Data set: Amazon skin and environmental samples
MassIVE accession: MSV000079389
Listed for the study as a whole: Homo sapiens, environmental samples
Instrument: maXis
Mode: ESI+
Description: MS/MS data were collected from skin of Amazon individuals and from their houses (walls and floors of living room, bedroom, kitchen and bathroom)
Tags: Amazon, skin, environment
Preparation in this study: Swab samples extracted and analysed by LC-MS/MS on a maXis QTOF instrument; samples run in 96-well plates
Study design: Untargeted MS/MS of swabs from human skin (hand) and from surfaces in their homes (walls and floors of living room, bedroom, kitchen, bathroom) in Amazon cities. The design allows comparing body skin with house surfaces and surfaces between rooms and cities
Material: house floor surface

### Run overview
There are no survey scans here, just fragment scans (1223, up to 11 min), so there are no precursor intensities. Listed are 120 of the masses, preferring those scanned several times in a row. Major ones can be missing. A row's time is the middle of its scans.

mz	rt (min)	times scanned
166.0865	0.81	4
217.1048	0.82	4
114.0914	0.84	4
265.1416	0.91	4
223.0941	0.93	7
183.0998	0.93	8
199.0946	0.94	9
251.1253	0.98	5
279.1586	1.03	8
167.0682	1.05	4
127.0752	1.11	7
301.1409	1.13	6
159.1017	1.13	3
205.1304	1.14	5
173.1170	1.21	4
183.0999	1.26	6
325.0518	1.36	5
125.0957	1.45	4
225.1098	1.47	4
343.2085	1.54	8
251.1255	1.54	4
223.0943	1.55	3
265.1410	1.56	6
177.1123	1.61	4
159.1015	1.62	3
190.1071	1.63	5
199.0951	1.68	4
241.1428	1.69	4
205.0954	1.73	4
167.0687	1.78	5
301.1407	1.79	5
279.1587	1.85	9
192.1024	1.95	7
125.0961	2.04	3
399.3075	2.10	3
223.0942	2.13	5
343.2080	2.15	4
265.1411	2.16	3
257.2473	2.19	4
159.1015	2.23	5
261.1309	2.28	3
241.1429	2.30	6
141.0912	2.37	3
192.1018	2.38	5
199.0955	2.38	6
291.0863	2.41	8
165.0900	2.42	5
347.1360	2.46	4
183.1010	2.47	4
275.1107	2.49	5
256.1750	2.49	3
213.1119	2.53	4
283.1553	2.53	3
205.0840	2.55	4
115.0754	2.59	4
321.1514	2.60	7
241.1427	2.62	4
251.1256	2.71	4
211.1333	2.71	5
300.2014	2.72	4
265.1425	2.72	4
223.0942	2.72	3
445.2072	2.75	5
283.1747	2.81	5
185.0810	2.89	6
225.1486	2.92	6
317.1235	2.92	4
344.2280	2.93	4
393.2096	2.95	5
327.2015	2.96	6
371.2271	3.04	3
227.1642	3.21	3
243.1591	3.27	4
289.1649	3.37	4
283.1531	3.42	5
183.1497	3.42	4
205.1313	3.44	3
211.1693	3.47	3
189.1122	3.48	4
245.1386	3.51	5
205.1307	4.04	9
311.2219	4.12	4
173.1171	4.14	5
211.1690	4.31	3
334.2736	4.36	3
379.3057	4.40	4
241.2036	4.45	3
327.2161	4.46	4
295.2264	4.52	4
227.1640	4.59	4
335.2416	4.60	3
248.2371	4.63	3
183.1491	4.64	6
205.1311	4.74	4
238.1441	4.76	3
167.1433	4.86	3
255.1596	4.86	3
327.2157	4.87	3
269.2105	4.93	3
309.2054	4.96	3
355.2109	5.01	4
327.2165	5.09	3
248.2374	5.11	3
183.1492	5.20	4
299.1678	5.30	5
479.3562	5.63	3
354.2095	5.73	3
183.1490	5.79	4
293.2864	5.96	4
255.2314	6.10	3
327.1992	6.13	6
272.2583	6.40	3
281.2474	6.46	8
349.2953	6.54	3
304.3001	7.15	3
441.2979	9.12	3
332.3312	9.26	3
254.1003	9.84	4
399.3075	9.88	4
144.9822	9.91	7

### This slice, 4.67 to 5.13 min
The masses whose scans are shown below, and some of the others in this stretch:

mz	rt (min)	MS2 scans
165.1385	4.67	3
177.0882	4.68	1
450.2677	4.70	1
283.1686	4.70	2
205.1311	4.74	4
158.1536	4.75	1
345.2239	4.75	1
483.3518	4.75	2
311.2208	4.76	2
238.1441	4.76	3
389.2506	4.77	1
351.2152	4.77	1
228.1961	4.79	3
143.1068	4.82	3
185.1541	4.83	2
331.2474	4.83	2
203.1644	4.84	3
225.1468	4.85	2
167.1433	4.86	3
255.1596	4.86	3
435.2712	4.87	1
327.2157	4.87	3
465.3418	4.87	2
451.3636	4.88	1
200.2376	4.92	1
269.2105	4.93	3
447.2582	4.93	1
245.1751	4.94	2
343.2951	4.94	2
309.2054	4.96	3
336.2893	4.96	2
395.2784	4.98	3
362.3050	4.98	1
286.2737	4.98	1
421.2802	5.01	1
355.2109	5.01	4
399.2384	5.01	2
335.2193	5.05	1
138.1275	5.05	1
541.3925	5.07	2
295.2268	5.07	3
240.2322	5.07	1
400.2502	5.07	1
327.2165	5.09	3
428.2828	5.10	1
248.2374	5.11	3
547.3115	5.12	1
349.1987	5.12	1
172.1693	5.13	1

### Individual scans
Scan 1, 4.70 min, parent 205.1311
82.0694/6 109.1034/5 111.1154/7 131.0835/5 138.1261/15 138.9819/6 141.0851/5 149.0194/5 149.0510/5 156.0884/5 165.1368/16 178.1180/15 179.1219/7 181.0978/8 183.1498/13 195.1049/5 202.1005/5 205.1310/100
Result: Ion formula probably C10H18N2NaO+. This ion alone may not settle the call.

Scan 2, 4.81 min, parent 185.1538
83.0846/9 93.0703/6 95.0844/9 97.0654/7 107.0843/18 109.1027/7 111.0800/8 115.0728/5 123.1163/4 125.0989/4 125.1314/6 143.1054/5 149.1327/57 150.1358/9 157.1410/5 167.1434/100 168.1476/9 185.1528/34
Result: Composition C11H21O2+; not identified further. Estimated probability 1.00. Likely class: Lactones.
Assigned peaks:
83.0846 = C6H11+
93.0703 = C7H9+
97.0654 = C6H9O+
111.0800 = C7H11O+
123.1163 = C9H15+
149.1327 = C11H17+
167.1434 = C11H19O+
185.1528 = C11H21O2+ (precursor)

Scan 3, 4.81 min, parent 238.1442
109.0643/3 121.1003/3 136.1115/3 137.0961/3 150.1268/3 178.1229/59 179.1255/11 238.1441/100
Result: Ion C13H20NO3+, likely [M+H]+ of C13H19NO3; structure open. Estimated probability 0.71.
Assigned peaks:
109.0643 = C7H9O+
121.1003 = C9H13+
136.1115 = C9H14N+
137.0961 = C9H13O+
150.1268 = C10H16N+
178.1229 = C11H16NO+
238.1441 = C13H20NO3+ (precursor)

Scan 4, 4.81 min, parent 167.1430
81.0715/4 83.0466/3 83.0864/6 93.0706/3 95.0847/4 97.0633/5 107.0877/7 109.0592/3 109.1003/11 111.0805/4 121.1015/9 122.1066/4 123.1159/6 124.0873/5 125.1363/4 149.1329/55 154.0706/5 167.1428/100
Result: Composition C11H19O+; not identified further. May be an in-source fragment. Estimated probability 1.00.
Assigned peaks:
83.0864 = C6H11+
93.0706 = C7H9+
95.0847 = C7H11+
109.1003 = C8H13+
111.0805 = C7H11O+
121.1015 = C9H13+
123.1159 = C9H15+
149.1329 = C11H17+
167.1428 = C11H19O+ (precursor)

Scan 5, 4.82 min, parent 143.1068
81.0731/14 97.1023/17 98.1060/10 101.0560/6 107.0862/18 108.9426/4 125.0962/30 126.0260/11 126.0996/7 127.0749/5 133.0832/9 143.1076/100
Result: Composition C8H15O2+; not identified further. A better scan would help confirm this.

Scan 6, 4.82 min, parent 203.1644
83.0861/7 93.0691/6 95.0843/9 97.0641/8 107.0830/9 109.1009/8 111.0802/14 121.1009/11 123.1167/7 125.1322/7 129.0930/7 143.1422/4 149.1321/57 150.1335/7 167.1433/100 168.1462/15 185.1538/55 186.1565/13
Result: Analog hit: 3-hydroxylauric acid | CCCCCCCCCC(O)CC(=O)O | [M+H]+ | delta -14.0157 | -CH2. 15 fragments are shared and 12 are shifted. Formula C11H22O3, [M+H]+. Likely change: one CH2 fewer (demethylated form or lower homolog). Treat the relationship as a lead only.
Assigned peaks:
83.0861 = C6H11+
93.0691 = C7H9+
97.0641 = C6H9O+
109.1009 = C8H13+
111.0802 = C7H11O+
121.1009 = C9H13+
123.1167 = C9H15+
125.1322 = C9H17+
143.1422 = C9H19O+
149.1321 = C11H17+
167.1433 = C11H19O+
185.1538 = C11H21O2+

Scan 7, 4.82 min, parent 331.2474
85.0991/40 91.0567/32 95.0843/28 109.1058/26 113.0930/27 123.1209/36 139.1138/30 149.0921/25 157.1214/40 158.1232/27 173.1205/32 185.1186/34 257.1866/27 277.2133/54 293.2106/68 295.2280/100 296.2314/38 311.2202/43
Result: Ion formula probably C18H35O5+.

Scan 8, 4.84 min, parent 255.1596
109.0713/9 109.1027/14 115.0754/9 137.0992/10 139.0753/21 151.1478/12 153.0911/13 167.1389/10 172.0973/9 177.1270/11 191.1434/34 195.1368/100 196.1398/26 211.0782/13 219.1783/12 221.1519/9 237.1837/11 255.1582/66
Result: Composition C14H23O4+; not identified further. Estimated probability 0.93.
Assigned peaks:
115.0754 = C6H11O2+
139.0753 = C8H11O2+
151.1478 = C11H19+
153.0911 = C9H13O2+
177.1270 = C12H17O+
191.1434 = C13H19O+
195.1368 = C12H19O2+
255.1582 = C14H23O4+ (precursor)

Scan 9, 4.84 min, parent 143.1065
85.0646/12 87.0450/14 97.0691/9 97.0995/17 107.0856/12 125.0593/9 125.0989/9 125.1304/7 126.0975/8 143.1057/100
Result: Ion C8H15O2+, likely [M+H]+ of C8H14O2; structure open.

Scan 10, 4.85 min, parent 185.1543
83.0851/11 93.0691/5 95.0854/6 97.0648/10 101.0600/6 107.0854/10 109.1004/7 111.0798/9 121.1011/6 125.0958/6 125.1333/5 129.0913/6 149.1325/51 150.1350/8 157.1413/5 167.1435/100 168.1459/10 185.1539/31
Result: Appears at about the same time as scan 6, and the two masses fit one molecule, C11H22O3, as [M+H]+ there and [M+H-H2O]+ here. From this scan alone: Likely delta-Undecalactone, CCCCCCC1CCCC(=O)O1 or a close isomer (C11H20O2, [M+H]+). Estimated probability 0.71. Likely class: Lactones.
Possible structures (probability):
11% delta-Undecalactone, CCCCCCC1CCCC(=O)O1 as [M+H]+
5% 3S-hydroxy-undecanoic acid, CCCCCCCCC(O)CC(=O)O as [M+H-H2O]+
5% gamma-Undecalactone, CCCCCCCC1CCC(=O)O1 as [M+H]+
4% CCCCCCC1(C)CCC(=O)O1 as [M+H]+
75% none of these
Assigned peaks:
83.0851 = C6H11+
93.0691 = C7H9+
95.0854 = C7H11+
97.0648 = C6H9O+
101.0600 = C5H9O2+
107.0854 = C8H11+
109.1004 = C8H13+
111.0798 = C7H11O+
121.1011 = C9H13+
125.0958 = C8H13O+
125.1333 = C9H17+
129.0913 = C7H13O2+
149.1325 = C11H17+
167.1435 = C11H19O+
185.1539 = C11H21O2+ (precursor)

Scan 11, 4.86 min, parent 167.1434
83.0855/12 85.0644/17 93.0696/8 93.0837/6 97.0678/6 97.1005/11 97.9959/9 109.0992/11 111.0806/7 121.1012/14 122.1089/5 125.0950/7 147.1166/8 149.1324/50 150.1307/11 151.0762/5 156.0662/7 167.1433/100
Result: Elutes with scan 10, and the two masses fit one molecule, C11H20O2, as [M+H]+ there and [M+H-H2O]+ here. That would make the ion C11H19O+.
Assigned peaks:
83.0855 = C6H11+
85.0644 = C5H9O+
93.0696 = C7H9+
97.1005 = C7H13+
111.0806 = C7H11O+
121.1012 = C9H13+
149.1324 = C11H17+
167.1433 = C11H19O+ (precursor)

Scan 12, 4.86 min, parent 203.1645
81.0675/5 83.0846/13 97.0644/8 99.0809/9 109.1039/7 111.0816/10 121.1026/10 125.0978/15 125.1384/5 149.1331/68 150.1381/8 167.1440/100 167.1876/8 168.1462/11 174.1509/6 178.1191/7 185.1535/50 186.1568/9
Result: Composition C11H23O3+; not identified further. This ion alone may not settle the call. Estimated probability 0.98.
Assigned peaks:
83.0846 = C6H11+
97.0644 = C6H9O+
99.0809 = C6H11O+
149.1331 = C11H17+
167.1440 = C11H19O+
185.1535 = C11H21O2+

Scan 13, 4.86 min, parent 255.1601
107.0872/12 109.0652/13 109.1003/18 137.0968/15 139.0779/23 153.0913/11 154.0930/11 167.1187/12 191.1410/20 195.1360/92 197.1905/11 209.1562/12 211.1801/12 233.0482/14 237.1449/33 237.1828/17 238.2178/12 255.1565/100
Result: By mass alone: 137.0968 C9H13O+, 109.0652 C7H9O+.

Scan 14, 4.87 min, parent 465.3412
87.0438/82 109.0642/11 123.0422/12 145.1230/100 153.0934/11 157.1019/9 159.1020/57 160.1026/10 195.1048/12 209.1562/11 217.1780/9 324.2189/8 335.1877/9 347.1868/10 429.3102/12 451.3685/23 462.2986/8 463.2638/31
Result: By mass alone: 159.1020 C8H15O3+, 157.1019 C12H13+, 145.1230 C8H17O2+, 87.0438 C4H7O2+.

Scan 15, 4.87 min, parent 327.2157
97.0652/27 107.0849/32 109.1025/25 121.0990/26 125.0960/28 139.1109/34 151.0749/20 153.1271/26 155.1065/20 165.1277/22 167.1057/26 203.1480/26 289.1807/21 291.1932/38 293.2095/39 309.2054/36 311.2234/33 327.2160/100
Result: Ion formula probably C18H31O5+. A better scan would help confirm this.

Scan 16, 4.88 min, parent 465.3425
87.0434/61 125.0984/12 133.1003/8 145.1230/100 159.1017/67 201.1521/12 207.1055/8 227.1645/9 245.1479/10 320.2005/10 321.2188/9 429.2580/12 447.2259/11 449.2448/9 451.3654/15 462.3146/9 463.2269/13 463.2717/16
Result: Ion formula probably C24H49O8+. Estimated probability 0.57.
Assigned peaks:
87.0434 = C4H7O2+
133.1003 = C10H13+
145.1230 = C8H17O2+
159.1017 = C8H15O3+
227.1645 = C13H23O3+

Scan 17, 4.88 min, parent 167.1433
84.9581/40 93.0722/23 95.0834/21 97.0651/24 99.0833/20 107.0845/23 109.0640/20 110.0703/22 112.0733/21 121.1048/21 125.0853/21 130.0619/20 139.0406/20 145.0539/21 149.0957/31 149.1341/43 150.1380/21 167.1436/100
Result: Comes out with scan 10, and the two masses fit one molecule, C11H20O2, as [M+H]+ there and [M+H-H2O]+ here. The ion is then C11H19O+.

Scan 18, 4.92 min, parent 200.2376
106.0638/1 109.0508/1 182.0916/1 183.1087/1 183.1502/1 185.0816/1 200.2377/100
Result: Ion formula probably C13H30N+.

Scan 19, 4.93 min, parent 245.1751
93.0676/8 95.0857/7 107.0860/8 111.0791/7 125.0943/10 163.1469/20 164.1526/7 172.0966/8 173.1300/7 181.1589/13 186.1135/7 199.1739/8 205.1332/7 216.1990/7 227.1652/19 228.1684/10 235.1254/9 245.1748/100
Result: Composition C13H25O4+; not identified further.

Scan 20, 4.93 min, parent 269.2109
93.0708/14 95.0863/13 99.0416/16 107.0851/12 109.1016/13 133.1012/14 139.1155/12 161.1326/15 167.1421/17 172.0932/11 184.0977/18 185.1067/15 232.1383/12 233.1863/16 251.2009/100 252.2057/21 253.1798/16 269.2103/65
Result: Composition C16H29O3+; not identified further. Estimated probability 0.91.
Assigned peaks:
93.0708 = C7H9+
95.0863 = C7H11+
107.0851 = C8H11+
109.1016 = C8H13+
133.1012 = C10H13+
167.1421 = C11H19O+
251.2009 = C16H27O2+
253.1798 = C15H25O3+
269.2103 = C16H29O3+ (precursor)

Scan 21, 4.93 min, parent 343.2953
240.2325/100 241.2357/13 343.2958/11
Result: Composition C19H39N2O3+; not identified further. Estimated probability 0.97. Likely class: Carboxylic acids and derivatives.
Assigned peaks:
240.2325 = C15H30NO+
343.2958 = C19H39N2O3+ (precursor)

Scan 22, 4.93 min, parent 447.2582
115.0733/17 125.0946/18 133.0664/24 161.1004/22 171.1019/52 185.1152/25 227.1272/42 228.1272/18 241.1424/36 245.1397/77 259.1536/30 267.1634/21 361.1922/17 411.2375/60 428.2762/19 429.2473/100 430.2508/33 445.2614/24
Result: Ion formula probably C22H39O9+. A better scan would help confirm this.

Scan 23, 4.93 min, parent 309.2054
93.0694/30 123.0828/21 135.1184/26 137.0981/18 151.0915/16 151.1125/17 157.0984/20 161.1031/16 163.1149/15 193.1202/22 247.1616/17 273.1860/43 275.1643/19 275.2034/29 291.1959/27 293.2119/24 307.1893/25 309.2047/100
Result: Ion formula probably C18H29O4+.

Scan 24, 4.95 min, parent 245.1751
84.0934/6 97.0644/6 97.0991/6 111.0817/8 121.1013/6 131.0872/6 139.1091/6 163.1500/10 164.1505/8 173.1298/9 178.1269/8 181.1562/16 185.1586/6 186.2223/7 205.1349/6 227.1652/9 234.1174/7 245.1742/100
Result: Composition C13H25O4+; not identified further.

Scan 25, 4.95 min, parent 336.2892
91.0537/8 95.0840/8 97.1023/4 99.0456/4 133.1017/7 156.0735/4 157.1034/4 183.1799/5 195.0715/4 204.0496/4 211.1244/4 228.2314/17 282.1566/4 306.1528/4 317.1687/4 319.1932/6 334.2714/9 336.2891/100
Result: Ion formula probably C21H38NO2+.

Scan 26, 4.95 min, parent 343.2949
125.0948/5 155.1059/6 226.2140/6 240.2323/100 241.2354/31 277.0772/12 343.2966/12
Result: Composition C19H39N2O3+; not identified further. Estimated probability 0.96. Likely class: Carboxylic acids and derivatives. A better scan would help confirm this.
Assigned peaks:
155.1059 = C9H15O2+
240.2323 = C15H30NO+
343.2966 = C19H39N2O3+ (precursor)

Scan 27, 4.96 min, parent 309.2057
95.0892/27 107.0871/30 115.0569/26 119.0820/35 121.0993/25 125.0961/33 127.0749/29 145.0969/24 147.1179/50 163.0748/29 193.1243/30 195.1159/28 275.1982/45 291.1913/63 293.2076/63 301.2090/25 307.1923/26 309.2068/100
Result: Ion formula probably C18H29O4+. Much of the strong signal is not assigned to this ion.

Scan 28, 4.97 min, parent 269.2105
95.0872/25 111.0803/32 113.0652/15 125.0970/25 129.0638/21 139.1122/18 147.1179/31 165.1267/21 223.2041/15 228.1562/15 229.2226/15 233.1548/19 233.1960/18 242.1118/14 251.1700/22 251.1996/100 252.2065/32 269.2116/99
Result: Ion formula probably C16H29O3+.

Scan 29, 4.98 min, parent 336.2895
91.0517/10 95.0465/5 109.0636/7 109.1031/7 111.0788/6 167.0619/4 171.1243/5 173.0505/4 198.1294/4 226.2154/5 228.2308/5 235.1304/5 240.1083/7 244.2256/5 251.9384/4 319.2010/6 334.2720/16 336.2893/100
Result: Ion formula probably C21H38NO2+.

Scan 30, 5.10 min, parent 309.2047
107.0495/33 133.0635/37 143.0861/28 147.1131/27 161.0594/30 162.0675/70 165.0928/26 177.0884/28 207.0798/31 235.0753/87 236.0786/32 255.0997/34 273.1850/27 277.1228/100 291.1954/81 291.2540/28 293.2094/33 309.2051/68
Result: Composition C18H29O4+; not identified further. A better scan would help confirm this.

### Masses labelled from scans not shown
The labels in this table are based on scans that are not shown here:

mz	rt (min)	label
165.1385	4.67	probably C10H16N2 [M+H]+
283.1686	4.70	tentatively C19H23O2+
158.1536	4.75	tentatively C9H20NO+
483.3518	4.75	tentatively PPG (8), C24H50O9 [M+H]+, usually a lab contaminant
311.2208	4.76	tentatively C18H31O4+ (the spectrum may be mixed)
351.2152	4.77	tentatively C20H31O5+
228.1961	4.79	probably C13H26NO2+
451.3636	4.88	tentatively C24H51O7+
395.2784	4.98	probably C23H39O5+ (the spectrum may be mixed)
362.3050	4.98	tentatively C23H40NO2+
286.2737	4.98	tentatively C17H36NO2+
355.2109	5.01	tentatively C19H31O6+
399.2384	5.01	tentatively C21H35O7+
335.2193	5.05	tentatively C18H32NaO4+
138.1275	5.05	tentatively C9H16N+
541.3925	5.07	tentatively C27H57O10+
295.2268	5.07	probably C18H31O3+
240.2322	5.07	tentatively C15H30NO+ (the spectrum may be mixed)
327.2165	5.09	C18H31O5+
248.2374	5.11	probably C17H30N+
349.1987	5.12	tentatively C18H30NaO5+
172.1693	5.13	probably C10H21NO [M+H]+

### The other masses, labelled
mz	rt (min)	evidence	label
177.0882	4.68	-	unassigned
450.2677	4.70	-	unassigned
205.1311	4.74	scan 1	tentatively C10H18N2NaO+
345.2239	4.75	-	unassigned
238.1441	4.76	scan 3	probably C13H19NO3 [M+H]+
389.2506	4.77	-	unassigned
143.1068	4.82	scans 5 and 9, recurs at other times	probably C8H14O2 [M+H]+ (perhaps background, or a peak's tail)
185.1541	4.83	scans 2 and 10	likely delta-Undecalactone or an isomer, C11H20O2 [M+H]+
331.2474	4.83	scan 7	tentatively C18H35O5+
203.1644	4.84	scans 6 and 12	probably C11H22O3 [M+H]+
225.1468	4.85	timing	probably [M+Na]+ of the molecule that gives 203.1644 (C11H22O3)
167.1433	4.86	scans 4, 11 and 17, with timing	probably [M+H-H2O]+ of the molecule that gives 185.1541 (likely delta-Undecalactone or an isomer)
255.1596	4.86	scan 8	C14H23O4+
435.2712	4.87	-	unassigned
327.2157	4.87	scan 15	tentatively C18H31O5+
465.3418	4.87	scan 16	tentatively C24H49O8+
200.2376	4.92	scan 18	tentatively C13H30N+
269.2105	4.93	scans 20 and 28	C16H29O3+
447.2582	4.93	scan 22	tentatively C22H39O9+
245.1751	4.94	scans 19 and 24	probably C13H25O4+
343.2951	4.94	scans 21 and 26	C19H39N2O3+
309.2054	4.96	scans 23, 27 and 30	tentatively C18H29O4+
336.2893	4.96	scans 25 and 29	tentatively C21H38NO2+
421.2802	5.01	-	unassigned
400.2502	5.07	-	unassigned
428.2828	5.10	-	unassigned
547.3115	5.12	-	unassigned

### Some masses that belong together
- At 4.83 min, 2 masses probably come from one molecule, likely delta-Undecalactone or an isomer (C11H20O2): 185.1541 [M+H]+ and 167.1433 [M+H-H2O]+.
- At 4.84 min, 2 masses probably come from one molecule, C11H22O3: 203.1644 [M+H]+ and 225.1468 [M+Na]+.